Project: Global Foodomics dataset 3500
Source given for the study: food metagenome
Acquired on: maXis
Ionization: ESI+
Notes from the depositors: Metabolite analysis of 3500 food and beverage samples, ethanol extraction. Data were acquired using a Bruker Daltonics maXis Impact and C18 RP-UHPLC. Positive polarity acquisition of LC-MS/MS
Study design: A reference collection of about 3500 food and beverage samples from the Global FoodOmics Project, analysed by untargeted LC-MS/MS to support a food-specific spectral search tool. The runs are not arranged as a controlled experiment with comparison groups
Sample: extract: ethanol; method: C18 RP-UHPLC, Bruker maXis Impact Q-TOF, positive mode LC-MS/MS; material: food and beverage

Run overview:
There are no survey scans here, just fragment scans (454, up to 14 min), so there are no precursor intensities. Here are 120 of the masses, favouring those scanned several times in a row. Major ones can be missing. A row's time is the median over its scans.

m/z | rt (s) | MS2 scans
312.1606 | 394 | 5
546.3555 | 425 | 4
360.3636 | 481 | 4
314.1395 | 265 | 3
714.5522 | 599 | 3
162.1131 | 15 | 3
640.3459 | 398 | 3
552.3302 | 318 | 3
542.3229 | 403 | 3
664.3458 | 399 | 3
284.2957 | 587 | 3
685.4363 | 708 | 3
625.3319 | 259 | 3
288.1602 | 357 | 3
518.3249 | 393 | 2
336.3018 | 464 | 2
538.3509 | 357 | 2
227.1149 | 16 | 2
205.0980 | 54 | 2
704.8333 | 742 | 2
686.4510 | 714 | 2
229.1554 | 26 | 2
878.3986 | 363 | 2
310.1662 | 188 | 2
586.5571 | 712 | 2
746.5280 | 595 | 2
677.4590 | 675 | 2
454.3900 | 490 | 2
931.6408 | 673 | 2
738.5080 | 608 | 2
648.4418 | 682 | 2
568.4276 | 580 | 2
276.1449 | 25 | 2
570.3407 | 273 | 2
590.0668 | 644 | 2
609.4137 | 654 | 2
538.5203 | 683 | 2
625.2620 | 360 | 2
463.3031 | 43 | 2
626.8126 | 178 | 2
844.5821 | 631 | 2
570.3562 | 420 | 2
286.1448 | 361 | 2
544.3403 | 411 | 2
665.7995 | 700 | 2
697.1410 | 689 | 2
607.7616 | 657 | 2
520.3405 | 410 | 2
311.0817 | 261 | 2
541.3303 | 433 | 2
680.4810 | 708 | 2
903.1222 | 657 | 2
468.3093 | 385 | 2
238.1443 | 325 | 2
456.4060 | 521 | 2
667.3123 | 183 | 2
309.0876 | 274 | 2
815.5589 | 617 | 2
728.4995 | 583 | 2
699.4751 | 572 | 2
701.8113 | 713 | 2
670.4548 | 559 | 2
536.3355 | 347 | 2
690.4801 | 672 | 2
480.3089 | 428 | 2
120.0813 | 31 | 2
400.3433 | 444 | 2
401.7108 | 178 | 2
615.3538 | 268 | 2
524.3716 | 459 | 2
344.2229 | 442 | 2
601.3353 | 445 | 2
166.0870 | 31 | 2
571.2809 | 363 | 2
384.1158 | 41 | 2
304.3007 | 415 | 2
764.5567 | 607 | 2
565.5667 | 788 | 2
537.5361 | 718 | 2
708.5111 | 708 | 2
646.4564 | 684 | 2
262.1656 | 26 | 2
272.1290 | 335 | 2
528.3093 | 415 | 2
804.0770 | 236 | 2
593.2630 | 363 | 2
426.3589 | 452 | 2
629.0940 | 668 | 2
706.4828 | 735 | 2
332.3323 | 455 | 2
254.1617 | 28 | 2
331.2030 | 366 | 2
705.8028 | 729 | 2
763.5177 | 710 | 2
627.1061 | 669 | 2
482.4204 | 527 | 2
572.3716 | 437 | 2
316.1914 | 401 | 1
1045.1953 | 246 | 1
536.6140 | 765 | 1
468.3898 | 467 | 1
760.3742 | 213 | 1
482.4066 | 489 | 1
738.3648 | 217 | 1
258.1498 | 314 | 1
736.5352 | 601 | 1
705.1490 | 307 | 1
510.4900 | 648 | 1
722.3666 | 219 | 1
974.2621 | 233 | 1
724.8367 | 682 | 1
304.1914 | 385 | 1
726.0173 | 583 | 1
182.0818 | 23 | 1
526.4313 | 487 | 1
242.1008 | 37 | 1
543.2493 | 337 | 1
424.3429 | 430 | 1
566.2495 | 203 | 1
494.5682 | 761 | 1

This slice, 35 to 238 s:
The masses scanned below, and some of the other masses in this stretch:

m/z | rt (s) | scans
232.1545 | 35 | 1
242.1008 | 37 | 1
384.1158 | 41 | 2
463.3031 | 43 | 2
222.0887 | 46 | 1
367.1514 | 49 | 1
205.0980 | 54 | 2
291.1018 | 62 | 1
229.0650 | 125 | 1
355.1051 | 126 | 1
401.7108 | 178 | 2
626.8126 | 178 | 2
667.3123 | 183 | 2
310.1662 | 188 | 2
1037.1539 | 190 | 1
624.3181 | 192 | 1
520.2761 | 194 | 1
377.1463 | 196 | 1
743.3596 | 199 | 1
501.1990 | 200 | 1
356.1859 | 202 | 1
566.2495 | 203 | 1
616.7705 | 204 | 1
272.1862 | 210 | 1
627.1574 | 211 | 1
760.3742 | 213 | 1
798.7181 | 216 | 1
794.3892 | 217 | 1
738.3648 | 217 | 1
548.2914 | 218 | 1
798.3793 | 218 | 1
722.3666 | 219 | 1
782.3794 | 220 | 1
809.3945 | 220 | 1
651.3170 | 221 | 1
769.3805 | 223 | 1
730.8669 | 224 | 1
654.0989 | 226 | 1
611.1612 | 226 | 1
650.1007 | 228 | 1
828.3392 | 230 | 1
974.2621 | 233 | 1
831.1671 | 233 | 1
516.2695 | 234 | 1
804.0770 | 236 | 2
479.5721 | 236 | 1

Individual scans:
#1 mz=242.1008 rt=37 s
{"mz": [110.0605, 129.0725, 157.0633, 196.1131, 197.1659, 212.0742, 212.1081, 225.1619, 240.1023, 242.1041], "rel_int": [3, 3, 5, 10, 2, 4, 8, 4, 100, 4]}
Likely calcium adduct ion: CaC9H20N3S+.

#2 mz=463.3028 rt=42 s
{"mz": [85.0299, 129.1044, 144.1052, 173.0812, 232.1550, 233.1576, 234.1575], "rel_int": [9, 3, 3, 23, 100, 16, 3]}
Ion formula C22H43N2O8+; adduct and structure open.
Peak formulas, by exact mass: m/z 232.1550 C11H22NO4+; m/z 173.0812 C8H13O4+

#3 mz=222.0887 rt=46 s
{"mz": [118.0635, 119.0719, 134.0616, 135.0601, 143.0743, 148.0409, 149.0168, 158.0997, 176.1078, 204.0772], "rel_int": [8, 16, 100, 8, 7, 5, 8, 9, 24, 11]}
Best ion formula, uncertain: C10H12N3O3+. The call may need more than this one scan.
Peak formulas, by exact mass: m/z 204.0772 C10H10N3O2+; m/z 148.0409 C8H6NO2+; m/z 134.0616 C8H8NO+

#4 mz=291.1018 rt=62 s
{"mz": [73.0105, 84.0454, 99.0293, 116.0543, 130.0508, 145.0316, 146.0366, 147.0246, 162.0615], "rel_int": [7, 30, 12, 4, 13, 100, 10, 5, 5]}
[M+H]+ of C11H18N2O5S; best candidate, uncertain: CC=CSCC(NC(=O)CCC(N)C(=O)O)C(=O)O. Class: Carboxylic acids and derivatives.
Peak formulas, by exact mass: m/z 145.0316 C6H9O2S+; m/z 130.0508 C5H8NO3+; m/z 116.0543 C5H10NS+; m/z 84.0454 C4H6NO+; m/z 73.0105 C3H5S+
Structure candidates for C11H18N2O5S [M+H]+, most likely first: CC=CSCC(NC(=O)CCC(N)C(=O)O)C(=O)O (0.64); none of these (0.36)

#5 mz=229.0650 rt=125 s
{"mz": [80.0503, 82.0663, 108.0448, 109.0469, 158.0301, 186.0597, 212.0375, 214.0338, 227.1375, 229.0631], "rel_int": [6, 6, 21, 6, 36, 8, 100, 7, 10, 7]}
Likely formula C9H12N2O3S ([M+H]+, ion C9H13N2O3S+).
Peak formulas, by exact mass: m/z 229.0631 C9H13N2O3S+ precursor; m/z 212.0375 C9H10NO3S+; m/z 186.0597 C8H12NO2S+; m/z 108.0448 C6H6NO+; m/z 82.0663 C5H8N+; m/z 80.0503 C5H6N+

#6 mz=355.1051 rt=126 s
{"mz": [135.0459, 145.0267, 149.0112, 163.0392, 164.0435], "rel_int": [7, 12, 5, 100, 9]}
Best ion formula, uncertain: C16H19O9+. Another ion of the same compound would help confirm this.
Peak formulas, by exact mass: m/z 163.0392 C9H7O3+

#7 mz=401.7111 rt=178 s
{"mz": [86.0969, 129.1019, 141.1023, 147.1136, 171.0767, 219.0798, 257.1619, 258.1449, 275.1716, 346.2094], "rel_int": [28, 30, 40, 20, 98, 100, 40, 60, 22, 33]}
Low-mass fragments fit 171.0767 C7H11N2O3+, 147.1136 C6H15N2O2+, 86.0969 C5H12N+. Possible markers: 86.0969 (leucine or isoleucine immonium). No formula scored well. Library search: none.

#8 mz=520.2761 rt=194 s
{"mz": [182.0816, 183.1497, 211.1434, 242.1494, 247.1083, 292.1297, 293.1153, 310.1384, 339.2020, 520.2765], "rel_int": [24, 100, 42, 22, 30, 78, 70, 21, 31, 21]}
Likely formula C25H37N5O7 ([M+H]+, ion C25H38N5O7+).
Peak formulas, by exact mass: m/z 520.2765 C25H38N5O7+ precursor; m/z 310.1384 C9H20N5O7+; m/z 293.1153 C14H17N2O5+; m/z 292.1297 C14H18N3O4+; m/z 247.1083 C13H15N2O3+; m/z 211.1434 C9H17N5O+•; m/z 183.1497 C10H19N2O+; m/z 182.0816 C9H12NO3+
Structure candidates for C25H37N5O7 [M+H]+, most likely first: CC(C)CC(NC(=O)C1CCCN1)C(=O)NC(CCC(N)=O)C(=O)NC(Cc1ccc(O)cc1)C(=O)O (in silico) (0.07); CCC(C)C(NC(=O)C1CCCN1)C(=O)NC(CCC(N)=O)C(=O)NC(Cc1ccc(O)cc1)C(=O)O (in silico) (0.07); none of these (0.86)

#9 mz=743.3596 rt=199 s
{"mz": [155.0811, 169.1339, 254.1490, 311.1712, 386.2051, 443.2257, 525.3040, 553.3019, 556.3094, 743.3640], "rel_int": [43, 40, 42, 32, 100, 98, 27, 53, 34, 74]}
No formula scored well. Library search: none.

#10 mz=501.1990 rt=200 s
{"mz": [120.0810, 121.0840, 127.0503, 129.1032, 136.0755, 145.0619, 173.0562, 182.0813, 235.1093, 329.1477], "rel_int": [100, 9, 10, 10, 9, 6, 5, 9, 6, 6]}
Likely formula C24H28N4O8 ([M+H]+, ion C24H29N4O8+). Class: Polypeptides.
Peak formulas, by exact mass: m/z 329.1477 C13H21N4O6+; m/z 235.1093 C12H15N2O3+; m/z 182.0813 C9H12NO3+; m/z 173.0562 C6H9N2O4+; m/z 145.0619 C5H9N2O3+; m/z 136.0755 C8H10NO+; m/z 129.1032 C6H13N2O+; m/z 127.0503 C5H7N2O2+; m/z 120.0810 C8H10N+
Structure candidates for C24H28N4O8 [M+H]+, most likely first: NCC(=O)NC(CC(=O)O)C(=O)NC(Cc1ccccc1)C(=O)NC(Cc1ccc(O)cc1)C(=O)O (in silico) (0.14); NC(CC(=O)O)C(=O)NCC(=O)NC(Cc1ccccc1)C(=O)NC(Cc1ccc(O)cc1)C(=O)O (in silico) (0.04); none of these (0.82)

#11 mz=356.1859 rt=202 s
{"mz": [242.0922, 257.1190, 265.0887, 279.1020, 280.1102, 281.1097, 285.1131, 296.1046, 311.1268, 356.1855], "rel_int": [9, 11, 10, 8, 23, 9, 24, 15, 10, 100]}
Ion formula C21H26NO4+; adduct and structure open.
Peak formulas, by exact mass: m/z 356.1855 C21H26NO4+ precursor; m/z 296.1046 C18H16O4+•; m/z 285.1131 C17H17O4+; m/z 280.1102 C18H16O3+•; m/z 279.1020 C18H15O3+; m/z 257.1190 C16H17O3+

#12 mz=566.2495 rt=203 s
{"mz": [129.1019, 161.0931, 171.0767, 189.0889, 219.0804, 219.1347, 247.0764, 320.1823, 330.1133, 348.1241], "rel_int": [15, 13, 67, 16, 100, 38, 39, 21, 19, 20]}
Likely formula C22H39N5O10S ([M+H]+, ion C22H40N5O10S+).
Peak formulas, by exact mass: m/z 348.1241 C13H22N3O6S+; m/z 330.1133 C13H20N3O5S+; m/z 320.1823 C13H26N3O6+; m/z 219.1347 C9H19N2O4+; m/z 189.0889 C7H13N2O4+; m/z 171.0767 C7H11N2O3+; m/z 161.0931 C6H13N2O3+; m/z 129.1019 C6H13N2O+

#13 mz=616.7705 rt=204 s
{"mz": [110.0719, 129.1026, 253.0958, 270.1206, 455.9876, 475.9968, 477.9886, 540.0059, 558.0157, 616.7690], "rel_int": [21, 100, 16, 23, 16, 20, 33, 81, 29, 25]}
No formula scored well. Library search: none.

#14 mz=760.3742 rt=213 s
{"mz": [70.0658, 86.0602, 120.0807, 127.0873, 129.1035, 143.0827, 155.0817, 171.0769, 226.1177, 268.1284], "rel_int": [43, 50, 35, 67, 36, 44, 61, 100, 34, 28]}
Low-mass fragments fit 171.0769 C7H11N2O3+, 129.1035 C6H13N2O+, 127.0873 C6H11N2O+, 120.0807 C8H10N+, 86.0602 C4H8NO+, 70.0658 C4H8N+. Possible markers: 120.0807 (phenylalanine immonium), 70.0658 (proline immonium). No formula scored well. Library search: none.

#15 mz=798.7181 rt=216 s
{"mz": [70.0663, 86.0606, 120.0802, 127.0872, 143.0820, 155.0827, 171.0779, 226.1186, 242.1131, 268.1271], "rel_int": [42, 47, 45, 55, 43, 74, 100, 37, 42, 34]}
Low-mass fragments fit 143.0820 C6H11N2O2+, 127.0872 C6H11N2O+, 86.0606 C4H8NO+. No formula scored well. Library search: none.

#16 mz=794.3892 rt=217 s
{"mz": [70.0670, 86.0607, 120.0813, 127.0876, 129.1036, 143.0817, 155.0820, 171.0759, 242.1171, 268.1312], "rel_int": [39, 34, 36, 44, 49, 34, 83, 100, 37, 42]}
Low-mass fragments fit 143.0817 C6H11N2O2+, 129.1036 C6H13N2O+, 127.0876 C6H11N2O+, 120.0813 C8H10N+, 86.0607 C4H8NO+. Possible markers: 120.0813 (phenylalanine immonium). No formula scored well. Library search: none.

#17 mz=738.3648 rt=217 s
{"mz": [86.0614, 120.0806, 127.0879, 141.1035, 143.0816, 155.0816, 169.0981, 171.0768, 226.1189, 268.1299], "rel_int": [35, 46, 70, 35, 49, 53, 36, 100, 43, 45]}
Best ion formula, uncertain: C31H53N7NaO12+. Another ion of the same compound would help confirm this.
Peak formulas, by exact mass: m/z 226.1189 C10H16N3O3+; m/z 171.0768 C7H11N2O3+; m/z 169.0981 C8H13N2O2+; m/z 155.0816 C7H11N2O2+; m/z 143.0816 C6H11N2O2+; m/z 141.1035 C7H13N2O+; m/z 127.0879 C6H11N2O+; m/z 120.0806 C8H10N+; m/z 86.0614 C4H8NO+

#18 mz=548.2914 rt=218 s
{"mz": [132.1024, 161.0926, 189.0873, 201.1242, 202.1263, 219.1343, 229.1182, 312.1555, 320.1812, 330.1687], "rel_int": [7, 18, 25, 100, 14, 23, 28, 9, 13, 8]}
Likely formula C23H41N5O10 ([M+H]+, ion C23H42N5O10+).
Peak formulas, by exact mass: m/z 312.1555 C14H22N3O5+; m/z 219.1343 C9H19N2O4+; m/z 201.1242 C9H17N2O3+; m/z 189.0873 C7H13N2O4+; m/z 161.0926 C6H13N2O3+; m/z 132.1024 C6H14NO2+

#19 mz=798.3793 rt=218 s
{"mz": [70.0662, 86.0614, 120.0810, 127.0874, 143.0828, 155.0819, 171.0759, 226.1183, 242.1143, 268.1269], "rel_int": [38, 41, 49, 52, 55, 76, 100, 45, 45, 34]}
Low-mass fragments fit 127.0874 C6H11N2O+, 120.0810 C8H10N+, 70.0662 C4H8N+. Possible markers: 120.0810 (phenylalanine immonium), 70.0662 (proline immonium). No formula scored well. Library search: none.

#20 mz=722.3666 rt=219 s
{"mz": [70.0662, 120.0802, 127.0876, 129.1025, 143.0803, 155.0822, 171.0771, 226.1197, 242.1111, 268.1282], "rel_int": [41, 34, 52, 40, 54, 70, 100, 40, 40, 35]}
Low-mass fragments fit 171.0771 C7H11N2O3+, 155.0822 C7H11N2O2+, 127.0876 C6H11N2O+, 70.0662 C4H8N+. Possible markers: 70.0662 (proline immonium). No formula scored well. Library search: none.

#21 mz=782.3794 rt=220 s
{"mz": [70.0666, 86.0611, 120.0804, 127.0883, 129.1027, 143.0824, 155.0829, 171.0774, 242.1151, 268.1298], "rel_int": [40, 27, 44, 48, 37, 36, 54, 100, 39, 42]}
Low-mass fragments fit 171.0774 C7H11N2O3+, 143.0824 C6H11N2O2+, 86.0611 C4H8NO+. No formula scored well. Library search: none.

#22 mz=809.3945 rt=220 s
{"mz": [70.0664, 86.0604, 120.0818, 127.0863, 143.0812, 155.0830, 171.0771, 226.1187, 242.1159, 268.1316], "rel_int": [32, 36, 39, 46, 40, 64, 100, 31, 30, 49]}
Low-mass fragments fit 171.0771 C7H11N2O3+, 120.0818 C8H10N+, 86.0604 C4H8NO+. Possible markers: 120.0818 (phenylalanine immonium). No formula scored well. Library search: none.

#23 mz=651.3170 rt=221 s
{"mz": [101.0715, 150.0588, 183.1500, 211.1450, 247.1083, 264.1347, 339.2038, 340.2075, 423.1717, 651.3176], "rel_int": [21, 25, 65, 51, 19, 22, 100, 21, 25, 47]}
Likely formula C30H46N6O8S ([M+H]+, ion C30H47N6O8S+). Class: Polypeptides.
Peak formulas, by exact mass: m/z 651.3176 C30H47N6O8S+ precursor; m/z 423.1717 C19H27N4O5S+; m/z 264.1347 C13H18N3O3+; m/z 247.1083 C13H15N2O3+; m/z 211.1450 C11H19N2O2+; m/z 183.1500 C10H19N2O+; m/z 150.0588 C5H12NO2S+; m/z 101.0715 C4H9N2O+
Structure candidates for C30H46N6O8S [M+H]+, most likely first: CCC(C)C(NC(=O)C1CCCN1)C(=O)NC(CCC(N)=O)C(=O)NC(Cc1ccc(O)cc1)C(=O)NC(CCSC)C(=O)O (in silico) (0.07); CSCCC(NC(=O)C(Cc1ccc(O)cc1)NC(=O)C(CCC(N)=O)NC(=O)C(CC(C)C)NC(=O)C1CCCN1)C(=O)O (in silico) (0.04); none of these (0.89)

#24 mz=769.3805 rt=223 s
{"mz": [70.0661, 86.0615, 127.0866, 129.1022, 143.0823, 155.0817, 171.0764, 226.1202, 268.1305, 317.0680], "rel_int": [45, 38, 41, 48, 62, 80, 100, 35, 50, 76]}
Low-mass fragments fit 171.0764 C7H11N2O3+, 143.0823 C6H11N2O2+, 70.0661 C4H8N+. Possible markers: 70.0661 (proline immonium). No formula scored well. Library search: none.

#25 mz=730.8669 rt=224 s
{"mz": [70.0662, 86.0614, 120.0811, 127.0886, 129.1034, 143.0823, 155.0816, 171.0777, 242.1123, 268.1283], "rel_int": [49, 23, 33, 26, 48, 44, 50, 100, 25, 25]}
Low-mass fragments fit 143.0823 C6H11N2O2+, 129.1034 C6H13N2O+, 120.0811 C8H10N+, 70.0662 C4H8N+. Possible markers: 120.0811 (phenylalanine immonium), 70.0662 (proline immonium). No formula scored well. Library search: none.

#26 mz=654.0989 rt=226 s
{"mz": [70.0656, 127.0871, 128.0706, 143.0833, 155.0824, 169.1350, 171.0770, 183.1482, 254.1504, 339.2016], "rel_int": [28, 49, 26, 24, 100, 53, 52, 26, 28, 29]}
Low-mass fragments fit 171.0770 C7H11N2O3+, 169.1350 C9H17N2O+, 155.0824 C7H11N2O2+, 70.0656 C4H8N+. Possible markers: 70.0656 (proline immonium). No formula scored well. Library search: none.

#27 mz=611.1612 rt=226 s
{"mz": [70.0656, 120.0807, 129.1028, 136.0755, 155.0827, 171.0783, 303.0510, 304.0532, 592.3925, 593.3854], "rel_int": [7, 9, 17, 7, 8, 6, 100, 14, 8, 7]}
Low-mass fragments fit 120.0807 C8H10N+, 70.0656 C4H8N+. No formula scored well. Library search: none.

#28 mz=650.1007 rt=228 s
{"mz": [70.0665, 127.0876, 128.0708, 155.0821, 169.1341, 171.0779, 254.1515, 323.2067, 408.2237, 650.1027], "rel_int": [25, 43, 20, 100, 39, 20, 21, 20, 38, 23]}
Low-mass fragments fit 127.0876 C6H11N2O+. No formula scored well. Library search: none.

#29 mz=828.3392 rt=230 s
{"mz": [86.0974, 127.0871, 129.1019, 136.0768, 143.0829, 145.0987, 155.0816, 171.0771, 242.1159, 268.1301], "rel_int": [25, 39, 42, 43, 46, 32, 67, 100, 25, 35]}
Low-mass fragments fit 171.0771 C7H11N2O3+, 136.0768 C8H10NO+, 86.0974 C5H12N+. Possible markers: 136.0768 (tyrosine immonium), 86.0974 (leucine or isoleucine immonium). No formula scored well. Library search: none.

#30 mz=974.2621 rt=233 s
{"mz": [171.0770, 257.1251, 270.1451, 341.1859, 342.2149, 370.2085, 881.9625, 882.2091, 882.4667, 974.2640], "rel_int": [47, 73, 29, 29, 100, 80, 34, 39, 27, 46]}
Best ion formula, uncertain: C44H48NO24+. Another ion of the same compound would help confirm this.
Peak formulas, by exact mass: m/z 974.2640 C44H48NO24+ precursor; m/z 370.2085 C15H32NO9+; m/z 342.2149 C14H32NO8+; m/z 341.1859 C17H27NO6+•; m/z 257.1251 C9H21O8+

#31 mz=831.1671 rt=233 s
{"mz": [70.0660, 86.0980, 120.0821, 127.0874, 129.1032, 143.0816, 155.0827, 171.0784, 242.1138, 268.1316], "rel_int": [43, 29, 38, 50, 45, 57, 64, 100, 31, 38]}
Low-mass fragments fit 143.0816 C6H11N2O2+, 129.1032 C6H13N2O+, 127.0874 C6H11N2O+, 120.0821 C8H10N+, 70.0660 C4H8N+. Possible markers: 120.0821 (phenylalanine immonium), 70.0660 (proline immonium). No formula scored well. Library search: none.

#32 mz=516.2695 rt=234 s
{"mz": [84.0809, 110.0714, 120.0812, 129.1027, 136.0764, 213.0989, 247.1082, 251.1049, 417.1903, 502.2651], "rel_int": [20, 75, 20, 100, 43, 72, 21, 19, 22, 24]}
Low-mass fragments fit 136.0764 C8H10NO+, 120.0812 C8H10N+, 110.0714 C5H8N3+, 84.0809 C5H10N+. Possible markers: 136.0764 (tyrosine immonium), 120.0812 (phenylalanine immonium), 110.0714 (histidine immonium). No formula scored well. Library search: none.

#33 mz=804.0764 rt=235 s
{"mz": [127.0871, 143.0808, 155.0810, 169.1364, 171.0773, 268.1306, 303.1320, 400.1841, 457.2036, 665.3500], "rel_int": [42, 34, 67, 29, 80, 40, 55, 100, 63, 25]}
Low-mass fragments fit 171.0773 C7H11N2O3+. No formula scored well. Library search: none.

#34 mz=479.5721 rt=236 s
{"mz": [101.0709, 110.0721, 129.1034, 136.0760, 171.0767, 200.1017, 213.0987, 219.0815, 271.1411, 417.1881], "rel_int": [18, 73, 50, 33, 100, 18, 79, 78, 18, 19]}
Low-mass fragments fit 171.0767 C7H11N2O3+, 129.1034 C6H13N2O+, 101.0709 C4H9N2O+. No formula scored well. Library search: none.

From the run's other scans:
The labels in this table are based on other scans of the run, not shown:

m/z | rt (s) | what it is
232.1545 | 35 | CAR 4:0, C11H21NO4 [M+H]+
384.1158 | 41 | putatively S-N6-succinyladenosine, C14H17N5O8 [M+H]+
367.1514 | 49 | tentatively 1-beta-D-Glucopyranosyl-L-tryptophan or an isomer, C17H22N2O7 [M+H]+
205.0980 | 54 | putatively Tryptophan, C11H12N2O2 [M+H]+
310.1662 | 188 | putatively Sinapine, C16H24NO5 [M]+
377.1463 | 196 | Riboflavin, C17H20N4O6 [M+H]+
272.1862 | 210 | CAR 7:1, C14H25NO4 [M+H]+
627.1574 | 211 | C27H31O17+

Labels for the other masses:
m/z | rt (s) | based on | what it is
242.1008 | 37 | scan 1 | probably a calcium adduct ion
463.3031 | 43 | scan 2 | C22H43N2O8+
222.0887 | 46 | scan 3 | tentatively C10H12N3O3+
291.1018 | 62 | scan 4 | tentatively CC=CSCC(NC(=O)CCC(N)C(=O)O)C(=O)O, C11H18N2O5S [M+H]+
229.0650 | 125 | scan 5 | probably C9H12N2O3S [M+H]+
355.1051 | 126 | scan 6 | tentatively C16H19O9+
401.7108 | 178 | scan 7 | unassigned
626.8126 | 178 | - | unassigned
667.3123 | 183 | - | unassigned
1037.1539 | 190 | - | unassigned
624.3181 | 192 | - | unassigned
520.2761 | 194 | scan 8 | probably C25H37N5O7 [M+H]+
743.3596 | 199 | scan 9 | unassigned
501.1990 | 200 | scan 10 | probably C24H28N4O8 [M+H]+
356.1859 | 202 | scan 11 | C21H26NO4+
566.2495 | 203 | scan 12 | probably C22H39N5O10S [M+H]+
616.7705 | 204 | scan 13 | unassigned
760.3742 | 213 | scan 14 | unassigned
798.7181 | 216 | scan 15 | unassigned
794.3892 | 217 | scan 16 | unassigned
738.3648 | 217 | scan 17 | tentatively C31H53N7NaO12+
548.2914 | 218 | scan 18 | probably C23H41N5O10 [M+H]+
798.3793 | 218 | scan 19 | unassigned
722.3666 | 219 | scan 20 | unassigned
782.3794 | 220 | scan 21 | unassigned
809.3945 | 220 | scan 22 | unassigned
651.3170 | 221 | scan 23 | probably C30H46N6O8S [M+H]+
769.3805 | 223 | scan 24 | unassigned
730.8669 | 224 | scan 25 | unassigned
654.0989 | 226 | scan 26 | unassigned
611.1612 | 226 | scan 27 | unassigned
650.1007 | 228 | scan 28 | unassigned
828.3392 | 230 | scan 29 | unassigned
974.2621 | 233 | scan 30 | tentatively C44H48NO24+
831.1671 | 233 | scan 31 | unassigned
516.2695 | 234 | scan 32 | unassigned
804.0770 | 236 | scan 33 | unassigned
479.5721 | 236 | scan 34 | unassigned